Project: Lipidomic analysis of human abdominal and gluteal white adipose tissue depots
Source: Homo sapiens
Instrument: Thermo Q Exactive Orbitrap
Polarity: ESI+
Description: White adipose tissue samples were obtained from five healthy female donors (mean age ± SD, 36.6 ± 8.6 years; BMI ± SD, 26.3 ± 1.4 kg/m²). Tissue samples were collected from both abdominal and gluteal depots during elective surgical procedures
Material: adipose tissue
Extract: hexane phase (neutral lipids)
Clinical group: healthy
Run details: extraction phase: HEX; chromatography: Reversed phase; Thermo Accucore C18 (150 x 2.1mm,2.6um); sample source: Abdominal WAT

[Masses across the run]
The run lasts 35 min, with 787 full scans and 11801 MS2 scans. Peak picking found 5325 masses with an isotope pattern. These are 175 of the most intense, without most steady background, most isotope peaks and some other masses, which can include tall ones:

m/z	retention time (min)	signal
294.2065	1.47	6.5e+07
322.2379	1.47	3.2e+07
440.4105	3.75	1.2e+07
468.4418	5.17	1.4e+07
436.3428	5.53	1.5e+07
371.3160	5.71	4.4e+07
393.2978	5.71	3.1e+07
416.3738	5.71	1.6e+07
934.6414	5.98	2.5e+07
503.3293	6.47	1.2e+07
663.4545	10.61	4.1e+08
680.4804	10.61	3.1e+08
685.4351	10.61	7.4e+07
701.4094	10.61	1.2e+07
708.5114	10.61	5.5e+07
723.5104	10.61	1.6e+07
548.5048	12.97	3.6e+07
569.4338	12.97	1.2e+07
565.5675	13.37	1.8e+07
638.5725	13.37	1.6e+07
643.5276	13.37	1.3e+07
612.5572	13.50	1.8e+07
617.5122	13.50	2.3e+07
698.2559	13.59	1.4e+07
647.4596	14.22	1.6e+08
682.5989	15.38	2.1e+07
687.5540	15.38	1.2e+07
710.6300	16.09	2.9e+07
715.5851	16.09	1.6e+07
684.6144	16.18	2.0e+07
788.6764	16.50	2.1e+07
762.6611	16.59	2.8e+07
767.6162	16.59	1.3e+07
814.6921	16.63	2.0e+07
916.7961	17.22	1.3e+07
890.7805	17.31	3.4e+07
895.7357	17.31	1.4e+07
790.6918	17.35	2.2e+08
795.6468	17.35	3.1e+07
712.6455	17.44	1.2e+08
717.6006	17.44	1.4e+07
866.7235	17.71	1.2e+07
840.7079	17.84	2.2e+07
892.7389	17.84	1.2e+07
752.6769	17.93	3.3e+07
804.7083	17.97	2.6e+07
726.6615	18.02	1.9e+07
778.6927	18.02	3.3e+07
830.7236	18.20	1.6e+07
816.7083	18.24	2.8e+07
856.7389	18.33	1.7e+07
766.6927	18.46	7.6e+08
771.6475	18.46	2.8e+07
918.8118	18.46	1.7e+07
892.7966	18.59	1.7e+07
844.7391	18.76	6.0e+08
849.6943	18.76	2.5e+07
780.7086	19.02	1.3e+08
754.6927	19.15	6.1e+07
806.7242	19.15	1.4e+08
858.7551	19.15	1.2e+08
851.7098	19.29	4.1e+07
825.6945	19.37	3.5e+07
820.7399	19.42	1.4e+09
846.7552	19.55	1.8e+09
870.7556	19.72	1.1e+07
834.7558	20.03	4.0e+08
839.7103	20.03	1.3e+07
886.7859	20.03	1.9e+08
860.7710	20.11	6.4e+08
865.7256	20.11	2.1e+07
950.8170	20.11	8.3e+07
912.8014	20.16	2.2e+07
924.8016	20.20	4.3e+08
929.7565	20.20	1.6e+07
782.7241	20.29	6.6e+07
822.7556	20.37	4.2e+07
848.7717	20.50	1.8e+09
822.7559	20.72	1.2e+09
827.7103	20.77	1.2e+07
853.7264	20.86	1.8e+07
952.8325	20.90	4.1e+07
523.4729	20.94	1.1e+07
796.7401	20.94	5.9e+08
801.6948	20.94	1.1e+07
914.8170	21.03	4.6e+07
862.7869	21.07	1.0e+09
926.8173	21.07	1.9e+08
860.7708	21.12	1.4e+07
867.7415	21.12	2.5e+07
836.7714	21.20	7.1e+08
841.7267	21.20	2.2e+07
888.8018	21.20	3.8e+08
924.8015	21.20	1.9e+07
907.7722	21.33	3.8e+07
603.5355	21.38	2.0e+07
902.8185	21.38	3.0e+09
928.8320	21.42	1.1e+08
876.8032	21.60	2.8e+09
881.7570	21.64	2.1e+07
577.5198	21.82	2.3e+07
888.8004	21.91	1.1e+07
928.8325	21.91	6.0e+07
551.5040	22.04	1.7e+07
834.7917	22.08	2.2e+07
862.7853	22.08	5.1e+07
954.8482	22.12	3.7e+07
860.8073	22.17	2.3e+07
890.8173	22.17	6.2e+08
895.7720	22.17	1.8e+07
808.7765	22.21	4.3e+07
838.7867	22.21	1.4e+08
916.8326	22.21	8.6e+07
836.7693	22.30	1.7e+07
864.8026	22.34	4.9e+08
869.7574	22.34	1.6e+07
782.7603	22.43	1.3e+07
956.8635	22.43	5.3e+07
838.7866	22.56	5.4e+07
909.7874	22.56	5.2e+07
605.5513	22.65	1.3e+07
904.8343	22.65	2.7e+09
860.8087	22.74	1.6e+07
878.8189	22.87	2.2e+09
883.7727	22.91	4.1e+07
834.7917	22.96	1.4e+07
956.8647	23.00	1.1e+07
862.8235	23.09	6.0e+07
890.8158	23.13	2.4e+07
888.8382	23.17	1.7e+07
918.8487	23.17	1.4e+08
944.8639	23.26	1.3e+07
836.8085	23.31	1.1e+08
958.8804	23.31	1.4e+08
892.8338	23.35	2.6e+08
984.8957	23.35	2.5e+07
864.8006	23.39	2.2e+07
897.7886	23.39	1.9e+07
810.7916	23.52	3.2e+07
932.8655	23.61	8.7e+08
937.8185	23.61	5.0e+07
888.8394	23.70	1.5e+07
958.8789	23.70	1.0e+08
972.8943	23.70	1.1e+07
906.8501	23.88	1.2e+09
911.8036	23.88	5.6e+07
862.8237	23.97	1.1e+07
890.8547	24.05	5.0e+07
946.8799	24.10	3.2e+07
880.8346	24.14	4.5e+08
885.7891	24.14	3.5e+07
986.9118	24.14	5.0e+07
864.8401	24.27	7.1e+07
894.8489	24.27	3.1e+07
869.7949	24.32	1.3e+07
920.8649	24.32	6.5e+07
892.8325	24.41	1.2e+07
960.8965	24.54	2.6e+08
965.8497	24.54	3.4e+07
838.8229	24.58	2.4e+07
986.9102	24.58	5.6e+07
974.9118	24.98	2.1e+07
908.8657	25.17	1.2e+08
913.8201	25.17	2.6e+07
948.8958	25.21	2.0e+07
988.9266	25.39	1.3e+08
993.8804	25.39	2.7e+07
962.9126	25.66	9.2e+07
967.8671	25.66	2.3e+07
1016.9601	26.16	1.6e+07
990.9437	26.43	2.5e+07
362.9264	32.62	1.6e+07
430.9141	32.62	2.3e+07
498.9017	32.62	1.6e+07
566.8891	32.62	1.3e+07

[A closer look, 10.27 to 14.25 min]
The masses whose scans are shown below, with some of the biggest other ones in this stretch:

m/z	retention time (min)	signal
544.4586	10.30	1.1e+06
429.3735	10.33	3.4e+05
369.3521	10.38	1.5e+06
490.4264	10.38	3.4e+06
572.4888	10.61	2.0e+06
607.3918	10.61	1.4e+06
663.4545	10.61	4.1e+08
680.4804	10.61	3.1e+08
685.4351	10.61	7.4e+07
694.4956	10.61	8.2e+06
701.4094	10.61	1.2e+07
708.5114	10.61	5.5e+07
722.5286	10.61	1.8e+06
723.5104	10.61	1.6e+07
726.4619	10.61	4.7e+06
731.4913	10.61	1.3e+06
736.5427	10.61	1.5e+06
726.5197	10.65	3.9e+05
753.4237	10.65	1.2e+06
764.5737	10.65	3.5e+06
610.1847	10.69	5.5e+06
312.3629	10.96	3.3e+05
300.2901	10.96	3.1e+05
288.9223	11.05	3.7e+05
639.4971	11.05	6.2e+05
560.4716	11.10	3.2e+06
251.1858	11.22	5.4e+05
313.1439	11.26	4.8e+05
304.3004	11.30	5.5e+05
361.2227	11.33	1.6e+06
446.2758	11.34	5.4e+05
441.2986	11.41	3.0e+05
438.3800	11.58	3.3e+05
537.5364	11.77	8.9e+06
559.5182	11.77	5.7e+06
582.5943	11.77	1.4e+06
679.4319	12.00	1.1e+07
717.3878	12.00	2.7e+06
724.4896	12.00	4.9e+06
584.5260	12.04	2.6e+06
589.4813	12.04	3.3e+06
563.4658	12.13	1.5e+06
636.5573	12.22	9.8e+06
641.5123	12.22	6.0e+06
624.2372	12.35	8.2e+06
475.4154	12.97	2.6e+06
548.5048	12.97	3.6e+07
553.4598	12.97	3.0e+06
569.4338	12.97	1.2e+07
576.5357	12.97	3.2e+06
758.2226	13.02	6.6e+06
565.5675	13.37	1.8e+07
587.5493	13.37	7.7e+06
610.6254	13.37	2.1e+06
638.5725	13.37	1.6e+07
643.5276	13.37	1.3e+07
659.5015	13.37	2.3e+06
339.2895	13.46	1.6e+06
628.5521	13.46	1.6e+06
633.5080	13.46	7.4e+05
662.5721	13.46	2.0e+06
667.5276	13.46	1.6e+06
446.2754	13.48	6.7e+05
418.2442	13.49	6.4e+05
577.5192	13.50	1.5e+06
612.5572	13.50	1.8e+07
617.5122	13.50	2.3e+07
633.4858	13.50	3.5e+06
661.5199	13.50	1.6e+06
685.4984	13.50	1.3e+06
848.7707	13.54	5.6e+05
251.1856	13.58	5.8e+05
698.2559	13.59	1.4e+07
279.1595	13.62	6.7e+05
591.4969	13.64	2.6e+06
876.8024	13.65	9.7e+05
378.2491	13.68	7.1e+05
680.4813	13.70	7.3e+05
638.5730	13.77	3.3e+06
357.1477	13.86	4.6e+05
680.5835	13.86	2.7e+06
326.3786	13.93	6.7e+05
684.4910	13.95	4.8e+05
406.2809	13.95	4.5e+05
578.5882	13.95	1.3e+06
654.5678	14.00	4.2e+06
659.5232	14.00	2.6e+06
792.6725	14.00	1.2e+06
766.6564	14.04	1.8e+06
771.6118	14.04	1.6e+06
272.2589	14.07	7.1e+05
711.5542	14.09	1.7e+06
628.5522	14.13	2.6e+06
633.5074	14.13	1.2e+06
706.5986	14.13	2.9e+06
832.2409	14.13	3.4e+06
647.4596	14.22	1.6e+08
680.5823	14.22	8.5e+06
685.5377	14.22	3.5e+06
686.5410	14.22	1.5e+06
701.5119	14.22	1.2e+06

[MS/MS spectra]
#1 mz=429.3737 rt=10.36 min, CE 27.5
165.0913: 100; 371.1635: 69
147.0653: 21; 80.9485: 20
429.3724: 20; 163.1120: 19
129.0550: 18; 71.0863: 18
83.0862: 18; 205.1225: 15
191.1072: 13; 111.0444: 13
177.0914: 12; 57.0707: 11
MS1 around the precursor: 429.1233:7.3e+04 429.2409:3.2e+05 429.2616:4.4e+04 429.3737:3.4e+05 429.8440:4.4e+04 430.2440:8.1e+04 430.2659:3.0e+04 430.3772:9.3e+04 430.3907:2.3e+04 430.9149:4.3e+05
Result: Ion formula probably C29H49O2+. The spectrum may be mixed.
Peaks:
m/z 429.3724 C29H49O2+ precursor
m/z 205.1225 C13H17O2+
m/z 191.1072 C12H15O2+
m/z 177.0914 C11H13O2+
m/z 165.0913 C10H13O2+
m/z 163.1120 C11H15O+
m/z 111.0444 C6H7O2+
m/z 83.0862 C6H11+
m/z 71.0863 C5H11+
m/z 57.0707 C4H9+

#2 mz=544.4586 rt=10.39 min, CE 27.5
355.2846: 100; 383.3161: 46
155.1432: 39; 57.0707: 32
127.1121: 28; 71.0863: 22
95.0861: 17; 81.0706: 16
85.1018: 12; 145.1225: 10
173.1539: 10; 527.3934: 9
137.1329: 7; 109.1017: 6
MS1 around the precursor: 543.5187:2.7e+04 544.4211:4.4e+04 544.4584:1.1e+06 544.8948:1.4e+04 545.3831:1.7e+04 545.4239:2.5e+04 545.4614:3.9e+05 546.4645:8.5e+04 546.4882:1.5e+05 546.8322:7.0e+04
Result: The ion is C31H62NO6+.
Peaks:
m/z 383.3161 C23H43O4+
m/z 173.1539 C10H21O2+
m/z 155.1432 C10H19O+
m/z 145.1225 C8H17O2+
m/z 137.1329 C10H17+
m/z 127.1121 C8H15O+
m/z 109.1017 C8H13+
m/z 95.0861 C7H11+
m/z 85.1018 C6H13+
m/z 81.0706 C6H9+
m/z 71.0863 C5H11+
m/z 57.0707 C4H9+

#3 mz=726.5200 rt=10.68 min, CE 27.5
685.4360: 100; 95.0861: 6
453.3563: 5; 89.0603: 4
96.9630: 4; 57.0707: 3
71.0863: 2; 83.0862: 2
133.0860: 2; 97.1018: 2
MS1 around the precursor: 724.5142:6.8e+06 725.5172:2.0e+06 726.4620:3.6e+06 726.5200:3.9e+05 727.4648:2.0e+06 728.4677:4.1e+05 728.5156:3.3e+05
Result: Ion formula probably C39H78KNO6P+. This ion alone may not settle the call. Some main peaks are unassigned, so the spectrum may be mixed. The spectrum may be mixed.

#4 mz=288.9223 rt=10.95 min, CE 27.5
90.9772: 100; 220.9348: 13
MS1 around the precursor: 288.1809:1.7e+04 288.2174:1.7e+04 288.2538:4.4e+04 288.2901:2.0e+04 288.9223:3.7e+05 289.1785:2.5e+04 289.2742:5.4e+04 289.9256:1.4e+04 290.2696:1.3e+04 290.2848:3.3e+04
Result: Likely inorganic or metal-containing ion.

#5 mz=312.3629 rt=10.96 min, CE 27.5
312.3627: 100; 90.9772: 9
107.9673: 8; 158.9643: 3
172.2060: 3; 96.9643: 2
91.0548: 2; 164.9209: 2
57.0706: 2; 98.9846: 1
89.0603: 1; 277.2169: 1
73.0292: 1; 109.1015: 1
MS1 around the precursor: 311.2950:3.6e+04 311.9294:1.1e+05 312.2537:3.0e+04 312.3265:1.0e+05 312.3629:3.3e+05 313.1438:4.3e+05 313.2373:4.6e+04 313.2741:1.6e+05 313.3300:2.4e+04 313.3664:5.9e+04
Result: By mass alone: 109.1015 C8H13+, 91.0548 C7H7+, 89.0603 C4H9O2+, 73.0292 C3H5O2+, 57.0706 C4H9+. Often a marker: 91.0548 (benzyl or tropylium); isomers are possible. Formula: undetermined. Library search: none.

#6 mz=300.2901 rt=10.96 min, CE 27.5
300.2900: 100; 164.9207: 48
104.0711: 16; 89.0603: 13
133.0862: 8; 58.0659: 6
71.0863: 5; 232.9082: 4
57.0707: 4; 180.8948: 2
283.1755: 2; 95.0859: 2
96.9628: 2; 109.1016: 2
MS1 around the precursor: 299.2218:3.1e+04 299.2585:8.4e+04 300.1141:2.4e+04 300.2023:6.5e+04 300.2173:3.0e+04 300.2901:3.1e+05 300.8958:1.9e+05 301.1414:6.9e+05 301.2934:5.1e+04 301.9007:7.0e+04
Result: The ion is C18H38NO2+.

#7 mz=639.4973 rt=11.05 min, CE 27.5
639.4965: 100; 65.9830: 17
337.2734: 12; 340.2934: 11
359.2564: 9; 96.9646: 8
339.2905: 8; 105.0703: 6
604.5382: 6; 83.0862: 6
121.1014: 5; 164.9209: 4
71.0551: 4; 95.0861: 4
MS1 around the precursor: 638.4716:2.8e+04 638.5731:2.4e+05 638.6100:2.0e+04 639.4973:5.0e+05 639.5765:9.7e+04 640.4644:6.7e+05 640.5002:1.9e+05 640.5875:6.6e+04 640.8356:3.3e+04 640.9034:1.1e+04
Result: Ion formula probably C39H68NaO5+. This scan alone may not settle the call.

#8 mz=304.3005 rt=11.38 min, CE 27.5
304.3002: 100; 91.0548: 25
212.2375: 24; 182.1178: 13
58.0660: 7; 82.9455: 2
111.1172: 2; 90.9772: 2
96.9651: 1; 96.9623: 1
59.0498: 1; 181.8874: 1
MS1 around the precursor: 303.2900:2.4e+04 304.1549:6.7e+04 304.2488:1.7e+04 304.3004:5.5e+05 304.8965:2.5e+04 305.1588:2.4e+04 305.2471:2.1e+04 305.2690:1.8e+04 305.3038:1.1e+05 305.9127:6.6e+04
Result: Benzododecinium, CCCCCCCCCCCC[N+](C)(C)Cc1ccccc1 or a close isomer (C21H38N, [M]+). Class: Benzene and substituted derivatives.
Peaks:
m/z 304.3002 C21H38N+ precursor
m/z 212.2375 C14H30N+ (C7H8 lost)
m/z 111.1172 C8H15+
m/z 91.0548 C7H7+
m/z 58.0660 C3H8N+

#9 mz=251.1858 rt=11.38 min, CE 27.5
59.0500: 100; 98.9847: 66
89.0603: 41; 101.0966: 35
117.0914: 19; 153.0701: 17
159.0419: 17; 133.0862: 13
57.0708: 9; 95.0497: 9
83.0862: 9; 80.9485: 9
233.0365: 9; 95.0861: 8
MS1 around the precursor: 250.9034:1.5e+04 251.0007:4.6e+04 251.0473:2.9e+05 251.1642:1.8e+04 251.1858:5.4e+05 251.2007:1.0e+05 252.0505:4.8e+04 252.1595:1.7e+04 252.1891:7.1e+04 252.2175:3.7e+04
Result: Ion C12H27O5+, likely [M+H]+ of C12H26O5; structure open.
Peaks:
m/z 133.0862 C6H13O3+
m/z 117.0914 C6H13O2+
m/z 101.0966 C6H13O+
m/z 95.0861 C7H11+
m/z 95.0497 C6H7O+
m/z 89.0603 C4H9O2+
m/z 83.0862 C6H11+
m/z 59.0500 C3H7O+
m/z 57.0708 C4H9+
Possible structures for C12H26O5 [M+H]+ (probability):
Tetrapropylene glycol, CC(O)COC(C)COC(C)COC(C)CO, p=0.31
1-[2-[2-(2-hydroxypropoxy)propoxy]propoxy]propan-2-ol, CC(O)COCC(C)OCC(C)OCC(C)O, p=0.06
3-[3-[3-(3-hydroxypropoxy)propoxy]propoxy]propan-1-ol, OCCCOCCCOCCCOCCCO, p=0.05
CC(O)COC(C)COCC(C)OCC(C)O, p=0.03
none of these, p=0.55

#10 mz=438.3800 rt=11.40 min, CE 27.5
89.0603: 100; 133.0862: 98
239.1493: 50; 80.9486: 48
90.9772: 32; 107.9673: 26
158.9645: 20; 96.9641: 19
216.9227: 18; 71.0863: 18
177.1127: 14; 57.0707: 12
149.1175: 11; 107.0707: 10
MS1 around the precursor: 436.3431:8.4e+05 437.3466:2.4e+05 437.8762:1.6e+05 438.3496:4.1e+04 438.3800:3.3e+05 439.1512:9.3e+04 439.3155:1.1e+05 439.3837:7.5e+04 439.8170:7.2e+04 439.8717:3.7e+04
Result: Ion C23H52NO6+, likely [M+NH4]+ of C23H48O6; structure open. Class: Organooxygen compounds.
Peaks:
m/z 239.1493 C10H23O6+
m/z 149.1175 C7H17O3+
m/z 107.0707 C4H11O3+
m/z 71.0863 C5H11+
m/z 57.0707 C4H9+

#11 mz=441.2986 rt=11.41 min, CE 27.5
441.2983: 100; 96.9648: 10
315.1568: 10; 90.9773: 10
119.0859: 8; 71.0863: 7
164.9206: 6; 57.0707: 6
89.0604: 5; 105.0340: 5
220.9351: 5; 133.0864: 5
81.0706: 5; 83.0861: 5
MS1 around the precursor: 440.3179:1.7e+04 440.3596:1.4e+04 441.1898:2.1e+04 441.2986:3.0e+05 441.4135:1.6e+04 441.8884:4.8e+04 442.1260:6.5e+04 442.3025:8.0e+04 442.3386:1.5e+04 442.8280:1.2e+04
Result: Ion formula probably C26H42NaO4+.

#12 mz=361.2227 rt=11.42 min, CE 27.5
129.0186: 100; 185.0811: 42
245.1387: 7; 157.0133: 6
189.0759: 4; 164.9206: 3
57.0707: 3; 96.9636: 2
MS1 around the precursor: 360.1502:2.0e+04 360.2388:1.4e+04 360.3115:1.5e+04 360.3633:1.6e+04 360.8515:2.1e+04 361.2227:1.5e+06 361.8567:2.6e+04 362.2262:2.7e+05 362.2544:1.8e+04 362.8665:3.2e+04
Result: C18H32O7, seen as [M+H]+. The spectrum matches Tributyl citrate, CCCCOC(=O)CC(O)(CC(=O)OCCCC)C(=O)OCCCC (MSI level 2).
Peaks:
m/z 185.0811 C9H13O4+
m/z 157.0133 C6H5O5+
m/z 129.0186 C5H5O4+
m/z 57.0707 C4H9+ from *CCCC

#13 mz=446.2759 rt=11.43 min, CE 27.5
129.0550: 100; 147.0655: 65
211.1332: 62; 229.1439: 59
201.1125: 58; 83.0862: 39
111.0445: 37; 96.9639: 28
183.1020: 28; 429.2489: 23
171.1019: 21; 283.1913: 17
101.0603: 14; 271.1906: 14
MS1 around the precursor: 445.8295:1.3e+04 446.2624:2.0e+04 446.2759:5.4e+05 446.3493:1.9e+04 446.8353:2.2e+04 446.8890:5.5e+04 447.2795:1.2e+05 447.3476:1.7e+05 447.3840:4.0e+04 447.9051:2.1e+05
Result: Ion C22H40NO8+, likely [M+NH4]+ of C22H36O8; structure open.
Peaks:
m/z 429.2489 C22H37O8+ (NH3 lost)
m/z 283.1913 C16H27O4+
m/z 229.1439 C12H21O4+
m/z 211.1332 C12H19O3+
m/z 201.1125 C10H17O4+
m/z 183.1020 C10H15O3+
m/z 171.1019 C9H15O3+
m/z 147.0655 C6H11O4+
m/z 129.0550 C6H9O3+
m/z 111.0445 C6H7O2+
m/z 101.0603 C5H9O2+
m/z 83.0862 C6H11+
Possible structures for C22H36O8 [M+NH4]+ (probability):
O=C1CCCCC(=O)OCCCCOC(=O)CCCCC(=O)OCCCCCCO1 (in silico), p=0.09
CC1(C)COC(=O)CCCCC(=O)OCC(C)(C)COC(=O)CCCCC(=O)OC1, p=0.04
O=C1CCCCCCC(=O)OCCCCOC(=O)CCCCC(=O)OCCCCO1 (in silico), p=0.03
none of these, p=0.84

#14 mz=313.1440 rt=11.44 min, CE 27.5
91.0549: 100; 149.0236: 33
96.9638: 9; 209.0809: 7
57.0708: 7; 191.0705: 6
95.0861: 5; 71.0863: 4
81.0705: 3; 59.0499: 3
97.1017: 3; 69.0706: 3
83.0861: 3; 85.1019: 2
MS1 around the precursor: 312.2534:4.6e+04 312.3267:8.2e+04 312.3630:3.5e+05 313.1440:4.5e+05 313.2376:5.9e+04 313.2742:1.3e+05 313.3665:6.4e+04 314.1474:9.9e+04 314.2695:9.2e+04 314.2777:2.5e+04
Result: Benzyl butyl phthalate, CCCCOC(=O)c1ccccc1C(=O)OCc1ccccc1 or a close isomer (C19H20O4, [M+H]+).
Peaks:
m/z 209.0809 C11H13O4+
m/z 191.0705 C11H11O3+
m/z 149.0236 C8H5O3+
m/z 95.0861 C7H11+
m/z 91.0549 C7H7+
m/z 71.0863 C5H11+
m/z 57.0708 C4H9+

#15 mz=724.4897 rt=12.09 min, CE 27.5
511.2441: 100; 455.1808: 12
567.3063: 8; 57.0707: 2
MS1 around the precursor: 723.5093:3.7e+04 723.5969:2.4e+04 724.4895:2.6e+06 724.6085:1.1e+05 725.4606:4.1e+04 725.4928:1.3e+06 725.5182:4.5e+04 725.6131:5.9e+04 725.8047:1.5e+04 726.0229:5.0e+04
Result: Ion C38H72NNaO8P+, likely [M+Na]+ of C38H72NO8P; structure open. This scan alone may not settle the call.
Peaks:
m/z 567.3063 C28H49NaO8P+
m/z 511.2441 C24H41NaO8P+

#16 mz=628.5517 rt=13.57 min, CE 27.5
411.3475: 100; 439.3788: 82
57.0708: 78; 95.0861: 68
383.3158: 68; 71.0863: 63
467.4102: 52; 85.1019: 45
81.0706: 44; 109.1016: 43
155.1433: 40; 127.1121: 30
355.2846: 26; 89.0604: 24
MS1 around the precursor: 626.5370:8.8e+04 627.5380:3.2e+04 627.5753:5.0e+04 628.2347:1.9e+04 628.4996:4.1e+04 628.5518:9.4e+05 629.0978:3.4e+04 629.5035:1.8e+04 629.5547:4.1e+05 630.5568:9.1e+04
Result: Level 3: TG 34:0 | C37H70O6 | [M+NH4]+.
Peaks:
m/z 467.4102 C29H55O4+
m/z 439.3788 C27H51O4+
m/z 411.3475 C25H47O4+
m/z 155.1433 C10H19O+
m/z 127.1121 C8H15O+
m/z 109.1016 C8H13+
m/z 95.0861 C7H11+
m/z 85.1019 C6H13+
m/z 81.0706 C6H9+
m/z 71.0863 C5H11+
m/z 57.0708 C4H9+

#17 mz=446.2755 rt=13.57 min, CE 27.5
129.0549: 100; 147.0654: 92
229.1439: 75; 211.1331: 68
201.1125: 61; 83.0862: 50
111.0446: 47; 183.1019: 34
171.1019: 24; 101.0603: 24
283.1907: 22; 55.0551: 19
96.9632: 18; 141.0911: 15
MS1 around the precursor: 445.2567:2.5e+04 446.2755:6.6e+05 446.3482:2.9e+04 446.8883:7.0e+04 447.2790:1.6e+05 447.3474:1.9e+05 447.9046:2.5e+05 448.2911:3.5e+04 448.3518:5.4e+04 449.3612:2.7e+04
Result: Ion C22H40NO8+, likely [M+NH4]+ of C22H36O8; structure open.
Peaks:
m/z 283.1907 C16H27O4+
m/z 229.1439 C12H21O4+
m/z 211.1331 C12H19O3+
m/z 201.1125 C10H17O4+
m/z 183.1019 C10H15O3+
m/z 171.1019 C9H15O3+
m/z 147.0654 C6H11O4+
m/z 141.0911 C8H13O2+
m/z 129.0549 C6H9O3+
m/z 111.0446 C6H7O2+
m/z 101.0603 C5H9O2+
m/z 83.0862 C6H11+
m/z 55.0551 C4H7+
Possible structures for C22H36O8 [M+NH4]+ (probability):
O=C1CCCCC(=O)OCCCCOC(=O)CCCCC(=O)OCCCCCCO1 (in silico), p=0.09
CC1(C)COC(=O)CCCCC(=O)OCC(C)(C)COC(=O)CCCCC(=O)OC1, p=0.04
O=C1CCCCCCC(=O)OCCCCOC(=O)CCCCC(=O)OCCCCO1 (in silico), p=0.03
none of these, p=0.84

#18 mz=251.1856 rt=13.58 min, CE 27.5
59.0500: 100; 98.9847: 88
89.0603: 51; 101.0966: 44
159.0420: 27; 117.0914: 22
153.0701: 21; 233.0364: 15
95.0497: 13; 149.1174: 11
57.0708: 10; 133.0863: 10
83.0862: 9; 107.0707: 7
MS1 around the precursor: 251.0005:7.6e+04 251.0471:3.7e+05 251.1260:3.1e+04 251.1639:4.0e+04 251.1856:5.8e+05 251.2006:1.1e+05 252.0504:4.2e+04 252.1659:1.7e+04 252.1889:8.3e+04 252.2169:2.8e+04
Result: Ion C12H27O5+, likely [M+H]+ of C12H26O5; structure open.
Peaks:
m/z 149.1174 C7H17O3+
m/z 133.0863 C6H13O3+
m/z 117.0914 C6H13O2+
m/z 107.0707 C4H11O3+
m/z 101.0966 C6H13O+
m/z 95.0497 C6H7O+
m/z 89.0603 C4H9O2+
m/z 83.0862 C6H11+
m/z 59.0500 C3H7O+
m/z 57.0708 C4H9+

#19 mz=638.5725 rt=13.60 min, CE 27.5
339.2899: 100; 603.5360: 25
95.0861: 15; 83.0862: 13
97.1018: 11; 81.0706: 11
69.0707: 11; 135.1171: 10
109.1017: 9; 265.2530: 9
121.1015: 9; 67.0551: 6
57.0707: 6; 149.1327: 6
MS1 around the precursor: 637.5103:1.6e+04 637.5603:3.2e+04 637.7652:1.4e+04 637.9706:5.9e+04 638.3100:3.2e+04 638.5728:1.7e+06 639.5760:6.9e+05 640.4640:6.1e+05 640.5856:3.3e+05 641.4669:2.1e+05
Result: DG 18:1_18:1, C39H72O5, [M+NH4]+; diacylglycerol by its class-specific fragments. Double-bond positions are not determined.
Peaks:
m/z 603.5360 C39H71O4+ (H2O + NH3 lost)
m/z 339.2899 C21H39O3+
m/z 265.2530 C18H33O+
m/z 149.1327 C11H17+
m/z 109.1017 C8H13+
m/z 97.1018 C7H13+
m/z 95.0861 C7H11+
m/z 83.0862 C6H11+
m/z 81.0706 C6H9+
m/z 69.0707 C5H9+
m/z 67.0551 C5H7+
m/z 57.0707 C4H9+

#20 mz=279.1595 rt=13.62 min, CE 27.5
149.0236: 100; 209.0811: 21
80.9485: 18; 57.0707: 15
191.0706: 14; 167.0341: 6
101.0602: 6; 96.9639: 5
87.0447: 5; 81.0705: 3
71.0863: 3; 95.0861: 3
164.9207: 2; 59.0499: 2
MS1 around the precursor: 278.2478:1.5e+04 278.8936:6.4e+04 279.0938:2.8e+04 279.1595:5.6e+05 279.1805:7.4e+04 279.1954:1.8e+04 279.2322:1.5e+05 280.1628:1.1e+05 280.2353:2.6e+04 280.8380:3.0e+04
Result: Ion C16H23O4+, likely [M+H]+ of C16H22O4; structure open.
Peaks:
m/z 209.0811 C11H13O4+ (C5H10 lost)
m/z 191.0706 C11H11O3+ (C5H12O lost)
m/z 167.0341 C8H7O4+
m/z 149.0236 C8H5O3+
m/z 101.0602 C5H9O2+
m/z 87.0447 C4H7O2+
m/z 57.0707 C4H9+
Possible structures for C16H22O4 [M+H]+ (probability):
2-O-pentan-2-yl 1-O-propyl benzene-1,2-dicarboxylate, CCCOC(=O)c1ccccc1C(=O)OC(C)CCC, p=0.06
Dibutyl phthalate, CCCCOC(=O)c1ccccc1C(=O)OCCCC, p=0.04
Diisobutyl phthalate, CC(C)COC(=O)c1ccccc1C(=O)OCC(C)C, p=0.03
none of these, p=0.87

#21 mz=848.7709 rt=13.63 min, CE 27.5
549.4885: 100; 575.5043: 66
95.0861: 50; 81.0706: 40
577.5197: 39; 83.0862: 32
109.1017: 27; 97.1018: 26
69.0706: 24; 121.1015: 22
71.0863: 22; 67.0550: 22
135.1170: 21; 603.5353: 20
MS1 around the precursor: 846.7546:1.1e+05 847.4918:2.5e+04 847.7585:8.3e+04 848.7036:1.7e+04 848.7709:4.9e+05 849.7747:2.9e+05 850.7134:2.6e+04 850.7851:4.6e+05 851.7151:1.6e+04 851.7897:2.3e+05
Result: [M+NH4]+ of TG 50:2, C53H98O6 (rule-based lipid annotation).
Peaks:
m/z 603.5353 C39H71O4+
m/z 577.5197 C37H69O4+
m/z 575.5043 C37H67O4+
m/z 549.4885 C35H65O4+
m/z 109.1017 C8H13+
m/z 97.1018 C7H13+
m/z 95.0861 C7H11+
m/z 83.0862 C6H11+
m/z 81.0706 C6H9+
m/z 71.0863 C5H11+
m/z 69.0706 C5H9+
m/z 67.0550 C5H7+

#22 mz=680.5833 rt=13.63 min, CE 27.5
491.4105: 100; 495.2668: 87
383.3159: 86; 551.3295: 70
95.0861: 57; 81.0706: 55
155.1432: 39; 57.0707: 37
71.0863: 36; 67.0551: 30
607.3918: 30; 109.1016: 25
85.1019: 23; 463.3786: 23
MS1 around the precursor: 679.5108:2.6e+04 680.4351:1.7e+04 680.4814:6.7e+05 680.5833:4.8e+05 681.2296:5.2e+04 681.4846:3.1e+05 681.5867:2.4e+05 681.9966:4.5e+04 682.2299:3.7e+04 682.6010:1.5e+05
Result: Ion formula probably C41H78NO6+.
Peaks:
m/z 491.4105 C31H55O4+
m/z 155.1432 C10H19O+
m/z 109.1016 C8H13+
m/z 95.0861 C7H11+
m/z 85.1019 C6H13+
m/z 81.0706 C6H9+
m/z 71.0863 C5H11+
m/z 67.0551 C5H7+
m/z 57.0707 C4H9+

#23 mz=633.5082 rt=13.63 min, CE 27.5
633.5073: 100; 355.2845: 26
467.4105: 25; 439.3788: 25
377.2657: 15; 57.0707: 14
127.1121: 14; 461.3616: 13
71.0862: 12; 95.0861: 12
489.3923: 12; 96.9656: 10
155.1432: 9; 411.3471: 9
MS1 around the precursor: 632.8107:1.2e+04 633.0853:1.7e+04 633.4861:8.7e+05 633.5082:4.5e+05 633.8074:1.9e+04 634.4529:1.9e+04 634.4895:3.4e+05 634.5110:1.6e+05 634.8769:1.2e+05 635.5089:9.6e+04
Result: Appears at about the same time as scan 16, and together they fit one molecule, C37H70O6, as [M+NH4]+ there and [M+Na]+ here. So this ion is probably C37H70NaO6+.
Peaks:
m/z 633.5073 C37H70NaO6+ precursor
m/z 489.3923 C29H54NaO4+
m/z 461.3616 C27H50NaO4+
m/z 411.3471 C23H48NaO4+
m/z 355.2845 C19H40NaO4+
m/z 155.1432 C10H19O+
m/z 127.1121 C8H15O+
m/z 95.0861 C7H11+
m/z 71.0862 C5H11+
m/z 57.0707 C4H9+

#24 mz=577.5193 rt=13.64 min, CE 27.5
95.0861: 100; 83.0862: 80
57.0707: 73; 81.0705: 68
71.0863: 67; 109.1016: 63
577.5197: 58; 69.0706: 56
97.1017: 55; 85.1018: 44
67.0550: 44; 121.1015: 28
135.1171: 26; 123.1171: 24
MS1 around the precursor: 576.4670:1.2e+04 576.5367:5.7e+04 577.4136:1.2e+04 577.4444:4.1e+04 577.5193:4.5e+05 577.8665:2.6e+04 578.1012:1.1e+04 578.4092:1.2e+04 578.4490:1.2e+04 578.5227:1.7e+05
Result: The ion is C37H69O4+.
Peaks:
m/z 577.5197 C37H69O4+ precursor
m/z 109.1016 C8H13+
m/z 97.1017 C7H13+
m/z 95.0861 C7H11+
m/z 85.1018 C6H13+
m/z 83.0862 C6H11+
m/z 81.0705 C6H9+
m/z 71.0863 C5H11+
m/z 69.0706 C5H9+
m/z 67.0550 C5H7+
m/z 57.0707 C4H9+

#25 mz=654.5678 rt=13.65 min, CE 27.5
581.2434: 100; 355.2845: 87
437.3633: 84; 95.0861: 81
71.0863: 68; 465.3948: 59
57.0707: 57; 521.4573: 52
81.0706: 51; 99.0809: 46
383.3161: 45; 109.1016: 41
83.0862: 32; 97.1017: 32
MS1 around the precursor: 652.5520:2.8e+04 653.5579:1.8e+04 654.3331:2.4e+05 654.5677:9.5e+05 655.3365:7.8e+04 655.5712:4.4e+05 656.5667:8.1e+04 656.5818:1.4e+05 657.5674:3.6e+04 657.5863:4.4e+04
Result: Level 3: TG 36:1 | C39H72O6 | [M+NH4]+.
Peaks:
m/z 521.4573 C33H61O4+
m/z 465.3948 C29H53O4+
m/z 437.3633 C27H49O4+
m/z 383.3161 C23H43O4+
m/z 109.1016 C8H13+
m/z 99.0809 C6H11O+
m/z 97.1017 C7H13+
m/z 95.0861 C7H11+
m/z 83.0862 C6H11+
m/z 81.0706 C6H9+
m/z 71.0863 C5H11+
m/z 57.0707 C4H9+

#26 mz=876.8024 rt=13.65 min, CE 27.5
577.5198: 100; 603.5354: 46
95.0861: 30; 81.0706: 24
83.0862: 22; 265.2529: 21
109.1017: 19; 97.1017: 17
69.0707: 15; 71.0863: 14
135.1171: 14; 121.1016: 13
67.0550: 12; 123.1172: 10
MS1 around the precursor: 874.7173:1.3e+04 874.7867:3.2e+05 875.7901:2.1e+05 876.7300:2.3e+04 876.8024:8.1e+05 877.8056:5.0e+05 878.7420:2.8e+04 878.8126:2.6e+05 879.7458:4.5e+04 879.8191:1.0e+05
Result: Level 3: TG 52:2 | C55H102O6 | [M+NH4]+. Sum composition; the individual chains are not resolved.
Peaks:
m/z 603.5354 C39H71O4+
m/z 577.5198 C37H69O4+
m/z 265.2529 C18H33O+
m/z 109.1017 C8H13+
m/z 97.1017 C7H13+
m/z 95.0861 C7H11+
m/z 83.0862 C6H11+
m/z 81.0706 C6H9+
m/z 71.0863 C5H11+
m/z 69.0707 C5H9+
m/z 67.0550 C5H7+

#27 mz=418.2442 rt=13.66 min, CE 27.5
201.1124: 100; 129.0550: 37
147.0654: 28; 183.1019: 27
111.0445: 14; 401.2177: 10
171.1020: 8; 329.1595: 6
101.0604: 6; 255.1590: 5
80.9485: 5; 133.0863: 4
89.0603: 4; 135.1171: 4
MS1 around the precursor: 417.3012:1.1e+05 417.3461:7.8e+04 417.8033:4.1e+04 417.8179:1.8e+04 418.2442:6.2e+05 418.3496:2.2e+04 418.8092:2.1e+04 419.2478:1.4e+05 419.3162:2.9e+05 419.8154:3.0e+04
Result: The ion is C20H36NO8+.
Peaks:
m/z 401.2177 C20H33O8+ (NH3 lost)
m/z 201.1124 C10H17O4+
m/z 183.1019 C10H15O3+
m/z 171.1020 C9H15O3+
m/z 147.0654 C6H11O4+
m/z 133.0863 C6H13O3+
m/z 129.0550 C6H9O3+
m/z 111.0445 C6H7O2+
m/z 101.0604 C5H9O2+

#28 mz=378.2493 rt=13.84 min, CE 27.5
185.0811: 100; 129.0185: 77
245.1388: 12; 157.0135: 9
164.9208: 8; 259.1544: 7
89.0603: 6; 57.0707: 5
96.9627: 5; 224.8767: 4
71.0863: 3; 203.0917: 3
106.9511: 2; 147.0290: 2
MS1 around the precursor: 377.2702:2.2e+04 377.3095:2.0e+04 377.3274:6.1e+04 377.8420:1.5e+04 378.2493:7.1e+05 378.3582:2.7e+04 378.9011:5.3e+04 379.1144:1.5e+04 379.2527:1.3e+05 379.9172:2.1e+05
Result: [M+NH4]+ of C18H32O7, probably Tributyl citrate, CCCCOC(=O)CC(O)(CC(=O)OCCCC)C(=O)OCCCC.
Peaks:
m/z 259.1544 C13H23O5+
m/z 245.1388 C12H21O5+ from *C(O)(CC(=O)OCCCC)C(=O)OCCCC
m/z 185.0811 C9H13O4+
m/z 157.0135 C6H5O5+
m/z 129.0185 C5H5O4+
m/z 89.0603 C4H9O2+
m/z 57.0707 C4H9+ from *CCCC
Possible structures for C18H32O7 [M+NH4]+ (probability):
Tributyl citrate, CCCCOC(=O)CC(O)(CC(=O)OCCCC)C(=O)OCCCC, p=0.72
tris(2-methylpropyl) 2-hydroxypropane-1,2,3-tricarboxylate, CC(C)COC(=O)CC(O)(CC(=O)OCC(C)C)C(=O)OCC(C)C, p=0.05
dibutyl 2-(1-butylperoxyethenyl)-2-hydroxybutanedioate, C=C(OOCCCC)C(O)(CC(=O)OCCCC)C(=O)OCCCC, p=0.03
none of these, p=0.20

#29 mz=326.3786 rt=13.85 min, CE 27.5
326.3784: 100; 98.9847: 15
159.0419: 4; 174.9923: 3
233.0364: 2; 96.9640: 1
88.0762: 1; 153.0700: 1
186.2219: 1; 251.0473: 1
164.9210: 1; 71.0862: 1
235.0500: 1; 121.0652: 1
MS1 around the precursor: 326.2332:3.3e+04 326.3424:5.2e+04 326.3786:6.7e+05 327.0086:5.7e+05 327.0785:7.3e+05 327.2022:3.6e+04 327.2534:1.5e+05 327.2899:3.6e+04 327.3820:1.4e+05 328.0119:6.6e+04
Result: Ion formula probably C22H48N+.

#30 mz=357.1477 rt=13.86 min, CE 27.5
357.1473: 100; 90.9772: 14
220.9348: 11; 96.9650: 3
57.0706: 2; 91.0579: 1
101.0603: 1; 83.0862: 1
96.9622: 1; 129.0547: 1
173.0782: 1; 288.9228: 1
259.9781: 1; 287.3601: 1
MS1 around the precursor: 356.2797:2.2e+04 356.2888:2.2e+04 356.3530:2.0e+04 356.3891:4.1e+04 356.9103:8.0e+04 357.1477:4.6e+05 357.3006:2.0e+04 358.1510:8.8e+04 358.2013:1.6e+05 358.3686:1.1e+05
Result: By mass alone: 101.0603 C5H9O2+, 83.0862 C6H11+, 57.0706 C4H9+. Formula: undetermined. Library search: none.

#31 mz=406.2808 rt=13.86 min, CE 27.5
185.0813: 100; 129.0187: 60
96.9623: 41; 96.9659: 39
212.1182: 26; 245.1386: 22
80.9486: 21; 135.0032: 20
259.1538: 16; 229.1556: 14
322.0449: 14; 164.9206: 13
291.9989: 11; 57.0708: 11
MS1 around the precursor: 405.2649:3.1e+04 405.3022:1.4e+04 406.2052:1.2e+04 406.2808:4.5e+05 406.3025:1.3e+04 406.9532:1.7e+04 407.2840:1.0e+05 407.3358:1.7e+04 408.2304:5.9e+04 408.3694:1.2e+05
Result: Ion C20H40NO7+, likely [M+NH4]+ of C20H36O7; structure open.

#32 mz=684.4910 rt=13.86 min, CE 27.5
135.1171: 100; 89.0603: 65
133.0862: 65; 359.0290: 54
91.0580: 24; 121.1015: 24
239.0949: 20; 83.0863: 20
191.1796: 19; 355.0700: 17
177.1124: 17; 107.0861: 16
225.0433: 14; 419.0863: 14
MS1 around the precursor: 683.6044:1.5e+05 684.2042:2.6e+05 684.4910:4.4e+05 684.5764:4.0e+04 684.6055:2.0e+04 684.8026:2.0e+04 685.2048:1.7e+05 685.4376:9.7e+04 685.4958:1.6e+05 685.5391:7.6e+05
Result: Ion formula probably C34H70NO12+. This spectrum alone may not be enough to confirm it.
Peaks:
m/z 239.0949 C15H13NO2+•
m/z 191.1796 C14H23+
m/z 177.1124 C8H17O4+
m/z 133.0862 C6H13O3+
m/z 107.0861 C8H11+
m/z 89.0603 C4H9O2+
m/z 83.0863 C6H11+

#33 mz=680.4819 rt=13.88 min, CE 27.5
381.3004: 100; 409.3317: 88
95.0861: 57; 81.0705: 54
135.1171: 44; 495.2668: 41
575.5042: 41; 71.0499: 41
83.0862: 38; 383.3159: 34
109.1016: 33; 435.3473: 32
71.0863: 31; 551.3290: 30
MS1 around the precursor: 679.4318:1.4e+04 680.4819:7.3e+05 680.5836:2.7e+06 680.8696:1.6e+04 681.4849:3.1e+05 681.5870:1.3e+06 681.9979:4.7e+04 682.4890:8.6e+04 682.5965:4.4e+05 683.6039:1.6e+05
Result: The ion is C42H67NO4P+. This ion alone may not settle the call. The spectrum may be mixed.
Peaks:
m/z 551.3290 C34H48O4P+
m/z 495.2668 C30H40O4P+
m/z 109.1016 C8H13+
m/z 95.0861 C7H11+
m/z 83.0862 C6H11+
m/z 81.0705 C6H9+
m/z 71.0863 C5H11+
m/z 71.0499 C4H7O+

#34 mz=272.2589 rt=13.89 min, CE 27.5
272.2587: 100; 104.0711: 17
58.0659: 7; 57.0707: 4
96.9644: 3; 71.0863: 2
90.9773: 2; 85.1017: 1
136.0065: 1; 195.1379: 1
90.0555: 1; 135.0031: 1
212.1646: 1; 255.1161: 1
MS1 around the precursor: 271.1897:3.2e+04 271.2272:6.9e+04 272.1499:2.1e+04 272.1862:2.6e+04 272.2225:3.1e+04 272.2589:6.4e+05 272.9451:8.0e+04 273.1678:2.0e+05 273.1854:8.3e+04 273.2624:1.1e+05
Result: Likely 2-(Dodecyldimethylammonio)acetate, CCCCCCCCCCCC[N+](C)(C)CC(=O)[O-] or a close isomer (C16H33NO2, [M+H]+). Class: Carboxylic acids and derivatives.
Peaks:
m/z 272.2587 C16H34NO2+ precursor
m/z 104.0711 C4H10NO2+
m/z 90.0555 C3H8NO2+
m/z 85.1017 C6H13+
m/z 71.0863 C5H11+
m/z 58.0659 C3H8N+
m/z 57.0707 C4H9+

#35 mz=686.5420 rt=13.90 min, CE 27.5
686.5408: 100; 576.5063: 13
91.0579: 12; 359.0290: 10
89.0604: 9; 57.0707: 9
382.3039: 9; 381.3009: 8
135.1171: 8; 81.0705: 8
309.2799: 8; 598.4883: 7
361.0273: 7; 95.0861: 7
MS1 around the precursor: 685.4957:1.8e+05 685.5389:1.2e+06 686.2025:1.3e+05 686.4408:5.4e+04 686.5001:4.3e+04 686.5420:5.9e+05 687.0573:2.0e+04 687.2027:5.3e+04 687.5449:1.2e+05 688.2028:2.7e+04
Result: The ion is C41H74NaO6+. The selected precursor is its M+1 isotope peak.

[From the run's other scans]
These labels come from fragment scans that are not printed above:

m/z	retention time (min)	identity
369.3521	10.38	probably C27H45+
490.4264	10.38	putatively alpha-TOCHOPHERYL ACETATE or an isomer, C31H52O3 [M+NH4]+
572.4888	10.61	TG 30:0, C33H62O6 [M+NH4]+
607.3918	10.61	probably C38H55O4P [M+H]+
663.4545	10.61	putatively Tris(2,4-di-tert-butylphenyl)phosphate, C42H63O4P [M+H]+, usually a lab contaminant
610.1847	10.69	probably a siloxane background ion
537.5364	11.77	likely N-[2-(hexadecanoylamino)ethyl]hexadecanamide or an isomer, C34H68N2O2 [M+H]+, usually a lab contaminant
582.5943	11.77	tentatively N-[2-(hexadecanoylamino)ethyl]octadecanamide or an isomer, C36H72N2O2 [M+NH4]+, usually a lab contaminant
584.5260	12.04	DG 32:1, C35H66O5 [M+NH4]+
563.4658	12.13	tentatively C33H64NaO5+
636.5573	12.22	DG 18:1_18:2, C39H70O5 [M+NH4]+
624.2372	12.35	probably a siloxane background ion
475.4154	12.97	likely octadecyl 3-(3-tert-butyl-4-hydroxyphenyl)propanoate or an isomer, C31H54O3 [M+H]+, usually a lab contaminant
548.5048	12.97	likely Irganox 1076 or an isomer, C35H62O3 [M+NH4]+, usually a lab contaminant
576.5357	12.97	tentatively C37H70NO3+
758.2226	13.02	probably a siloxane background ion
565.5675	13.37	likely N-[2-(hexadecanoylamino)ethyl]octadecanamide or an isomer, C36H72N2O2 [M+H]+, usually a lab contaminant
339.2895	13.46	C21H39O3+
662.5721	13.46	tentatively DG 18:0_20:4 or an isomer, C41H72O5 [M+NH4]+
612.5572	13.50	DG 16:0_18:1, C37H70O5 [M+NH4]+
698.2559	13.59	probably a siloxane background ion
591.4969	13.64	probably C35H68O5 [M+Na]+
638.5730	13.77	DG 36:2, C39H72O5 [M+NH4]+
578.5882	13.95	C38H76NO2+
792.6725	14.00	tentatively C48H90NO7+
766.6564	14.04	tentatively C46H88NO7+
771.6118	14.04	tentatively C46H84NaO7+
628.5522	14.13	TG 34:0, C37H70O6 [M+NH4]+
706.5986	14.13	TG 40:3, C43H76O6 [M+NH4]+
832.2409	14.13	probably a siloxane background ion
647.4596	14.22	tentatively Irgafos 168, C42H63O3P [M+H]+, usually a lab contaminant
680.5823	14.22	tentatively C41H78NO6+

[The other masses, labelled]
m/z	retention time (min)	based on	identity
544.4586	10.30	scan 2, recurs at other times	C31H62NO6+ (perhaps background, or a peak's tail)
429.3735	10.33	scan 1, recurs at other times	tentatively C29H49O2+ (the spectrum may be mixed) (perhaps background, or a peak's tail)
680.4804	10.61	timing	probably [M+NH4]+ of the molecule that gives 663.4545 (putatively Tris(2,4-di-tert-butylphenyl)phosphate), usually a lab contaminant
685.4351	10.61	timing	probably [M+Na]+ of the molecule that gives 663.4545 (putatively Tris(2,4-di-tert-butylphenyl)phosphate), usually a lab contaminant
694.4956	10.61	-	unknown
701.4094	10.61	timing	probably [M+K]+ of the molecule that gives 663.4545 (putatively Tris(2,4-di-tert-butylphenyl)phosphate), usually a lab contaminant
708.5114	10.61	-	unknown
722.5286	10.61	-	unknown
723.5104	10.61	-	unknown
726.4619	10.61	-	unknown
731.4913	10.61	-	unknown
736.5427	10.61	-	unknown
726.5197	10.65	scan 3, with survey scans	probably an isotope peak of 723.5104, and not the ion that its scan alone suggests
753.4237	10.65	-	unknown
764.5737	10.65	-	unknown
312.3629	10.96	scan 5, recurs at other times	unknown (perhaps background, or a peak's tail)
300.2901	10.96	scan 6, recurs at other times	probably C18H38NO2+ (perhaps background, or a peak's tail)
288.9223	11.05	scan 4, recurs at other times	probably an inorganic or metal-containing ion (perhaps background, or a peak's tail)
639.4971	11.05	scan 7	tentatively C39H68NaO5+
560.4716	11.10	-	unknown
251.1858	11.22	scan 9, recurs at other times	probably C12H26O5 [M+H]+ (perhaps background, or a peak's tail)
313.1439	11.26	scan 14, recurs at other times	Benzyl butyl phthalate or an isomer, C19H20O4 [M+H]+, usually a lab contaminant (perhaps background, or a peak's tail)
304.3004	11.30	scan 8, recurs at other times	Benzododecinium or an isomer, C21H38N [M]+, usually a lab contaminant (perhaps background, or a peak's tail)
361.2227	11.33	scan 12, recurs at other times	putatively Tributyl citrate, C18H32O7 [M+H]+, usually a lab contaminant (perhaps background, or a peak's tail)
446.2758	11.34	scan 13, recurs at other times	probably C22H36O8 [M+NH4]+ (perhaps background, or a peak's tail)
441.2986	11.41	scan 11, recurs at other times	tentatively C26H42NaO4+ (perhaps background, or a peak's tail)
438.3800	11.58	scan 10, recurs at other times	probably C23H48O6 [M+NH4]+ (perhaps background, or a peak's tail)
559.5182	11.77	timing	probably [M+Na]+ of the molecule that gives 537.5364 (likely N-[2-(hexadecanoylamino)ethyl]hexadecanamide or an isomer), usually a lab contaminant
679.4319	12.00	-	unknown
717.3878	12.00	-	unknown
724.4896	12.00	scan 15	probably C38H72NO8P [M+Na]+
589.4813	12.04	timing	probably [M+Na]+ of the molecule that gives 584.5260 (DG 32:1)
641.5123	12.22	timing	probably [M+Na]+ of the molecule that gives 636.5573 (DG 18:1_18:2)
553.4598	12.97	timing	probably [M+Na]+ of the molecule that gives 548.5048 (likely Irganox 1076 or an isomer), usually a lab contaminant
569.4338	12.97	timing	probably [M+K]+ of the molecule that gives 548.5048 (likely Irganox 1076 or an isomer), usually a lab contaminant
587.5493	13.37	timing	probably [M+Na]+ of the molecule that gives 565.5675 (likely N-[2-(hexadecanoylamino)ethyl]octadecanamide or an isomer), usually a lab contaminant
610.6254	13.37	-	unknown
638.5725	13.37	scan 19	DG 18:1_18:1, C39H72O5 [M+NH4]+
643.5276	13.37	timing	probably [M+Na]+ of the molecule that gives 638.5725 (DG 18:1_18:1)
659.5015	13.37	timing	probably [M+K]+ of the molecule that gives 638.5725 (DG 18:1_18:1)
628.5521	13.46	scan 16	TG 34:0, C37H70O6 [M+NH4]+
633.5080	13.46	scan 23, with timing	probably [M+Na]+ of the molecule that gives 628.5521 (TG 34:0)
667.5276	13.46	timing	probably [M+Na]+ of the molecule that gives 662.5721 (tentatively DG 18:0_20:4 or an isomer)
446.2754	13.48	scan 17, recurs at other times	probably C22H36O8 [M+NH4]+ (perhaps background, or a peak's tail)
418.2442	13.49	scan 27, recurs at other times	C20H36NO8+ (perhaps background, or a peak's tail)
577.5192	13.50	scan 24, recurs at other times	C37H69O4+ (perhaps background, or a peak's tail)
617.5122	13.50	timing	probably [M+Na]+ of the molecule that gives 612.5572 (DG 16:0_18:1)
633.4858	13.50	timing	probably [M+K]+ of the molecule that gives 612.5572 (DG 16:0_18:1)
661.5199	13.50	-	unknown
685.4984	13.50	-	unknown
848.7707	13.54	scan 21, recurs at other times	TG 50:2, C53H98O6 [M+NH4]+ (perhaps background, or a peak's tail)
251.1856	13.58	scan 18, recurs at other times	probably C12H26O5 [M+H]+ (perhaps background, or a peak's tail)
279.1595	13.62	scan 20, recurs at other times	probably C16H22O4 [M+H]+ (perhaps background, or a peak's tail)
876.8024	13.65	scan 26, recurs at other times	TG 52:2, C55H102O6 [M+NH4]+ (perhaps background, or a peak's tail)
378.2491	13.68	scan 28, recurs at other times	likely Tributyl citrate, C18H32O7 [M+NH4]+, usually a lab contaminant (perhaps background, or a peak's tail)
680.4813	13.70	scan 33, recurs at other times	probably C42H67NO4P+ (the spectrum may be mixed) (perhaps background, or a peak's tail)
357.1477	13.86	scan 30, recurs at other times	unknown (perhaps background, or a peak's tail)
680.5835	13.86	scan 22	tentatively C41H78NO6+
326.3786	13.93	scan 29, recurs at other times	tentatively C22H48N+ (perhaps background, or a peak's tail)
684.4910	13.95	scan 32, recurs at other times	tentatively C34H70NO12+ (perhaps background, or a peak's tail)
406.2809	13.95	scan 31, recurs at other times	probably C20H36O7 [M+NH4]+ (perhaps background, or a peak's tail)
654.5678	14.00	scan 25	TG 36:1, C39H72O6 [M+NH4]+
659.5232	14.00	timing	probably [M+Na]+ of the molecule that gives 654.5678 (TG 36:1)
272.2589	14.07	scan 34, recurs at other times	likely 2-(Dodecyldimethylammonio)acetate or an isomer, C16H33NO2 [M+H]+, usually a lab contaminant (perhaps background, or a peak's tail)
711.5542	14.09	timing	probably [M+Na]+ of the molecule that gives 706.5986 (TG 40:3)
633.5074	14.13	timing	probably [M+Na]+ of the molecule that gives 628.5522 (TG 34:0)
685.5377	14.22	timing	probably [M+Na]+ of the molecule that gives 680.5823 (tentatively C41H74O6)
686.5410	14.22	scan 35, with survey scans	probably an isotope peak of 685.5377
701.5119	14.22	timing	probably [M+K]+ of the molecule that gives 680.5823 (tentatively C41H74O6)

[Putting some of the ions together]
- At 10.61 min, 4 masses probably come from one molecule, putatively Tris(2,4-di-tert-butylphenyl)phosphate (C42H63O4P), usually a lab contaminant: 663.4545 [M+H]+, 685.4351 [M+Na]+, 680.4804 [M+NH4]+ and 701.4094 [M+K]+.
- At 11.77 min, 2 masses probably come from one molecule, likely N-[2-(hexadecanoylamino)ethyl]hexadecanamide or an isomer (C34H68N2O2), usually a lab contaminant: 537.5364 [M+H]+ and 559.5182 [M+Na]+.
- At 12.04 min, 2 masses probably come from one molecule, DG 32:1 (C35H66O5): 584.5260 [M+NH4]+ and 589.4813 [M+Na]+.
- At 12.22 min, 2 masses probably come from one molecule, DG 18:1_18:2 (C39H70O5): 636.5573 [M+NH4]+ and 641.5123 [M+Na]+.
- At 12.97 min, 3 masses probably come from one molecule, likely Irganox 1076 or an isomer (C35H62O3), usually a lab contaminant: 548.5048 [M+NH4]+, 553.4598 [M+Na]+ and 569.4338 [M+K]+.
- At 13.37 min, 3 masses probably come from one molecule, DG 18:1_18:1 (C39H72O5): 638.5725 [M+NH4]+, 643.5276 [M+Na]+ and 659.5015 [M+K]+.
- At 13.37 min, 2 masses probably come from one molecule, likely N-[2-(hexadecanoylamino)ethyl]octadecanamide or an isomer (C36H72N2O2), usually a lab contaminant: 565.5675 [M+H]+ and 587.5493 [M+Na]+.
- At 13.46 min, 2 masses probably come from one molecule, TG 34:0 (C37H70O6): 628.5521 [M+NH4]+ and 633.5080 [M+Na]+.
- At 13.46 min, 2 masses probably come from one molecule, tentatively DG 18:0_20:4 or an isomer (C41H72O5): 662.5721 [M+NH4]+ and 667.5276 [M+Na]+.
- At 13.50 min, 3 masses probably come from one molecule, DG 16:0_18:1 (C37H70O5): 612.5572 [M+NH4]+, 617.5122 [M+Na]+ and 633.4858 [M+K]+.
- At 14.00 min, 2 masses probably come from one molecule, TG 36:1 (C39H72O6): 654.5678 [M+NH4]+ and 659.5232 [M+Na]+.
- At 14.13 min, 2 masses probably come from one molecule, TG 40:3 (C43H76O6): 706.5986 [M+NH4]+ and 711.5542 [M+Na]+.
- At 14.13 min, 2 masses probably come from one molecule, TG 34:0 (C37H70O6): 628.5522 [M+NH4]+ and 633.5074 [M+Na]+.
- At 14.22 min, 3 masses probably come from one molecule, C41H74O6: 680.5823 [M+NH4]+, 685.5377 [M+Na]+ and 701.5119 [M+K]+.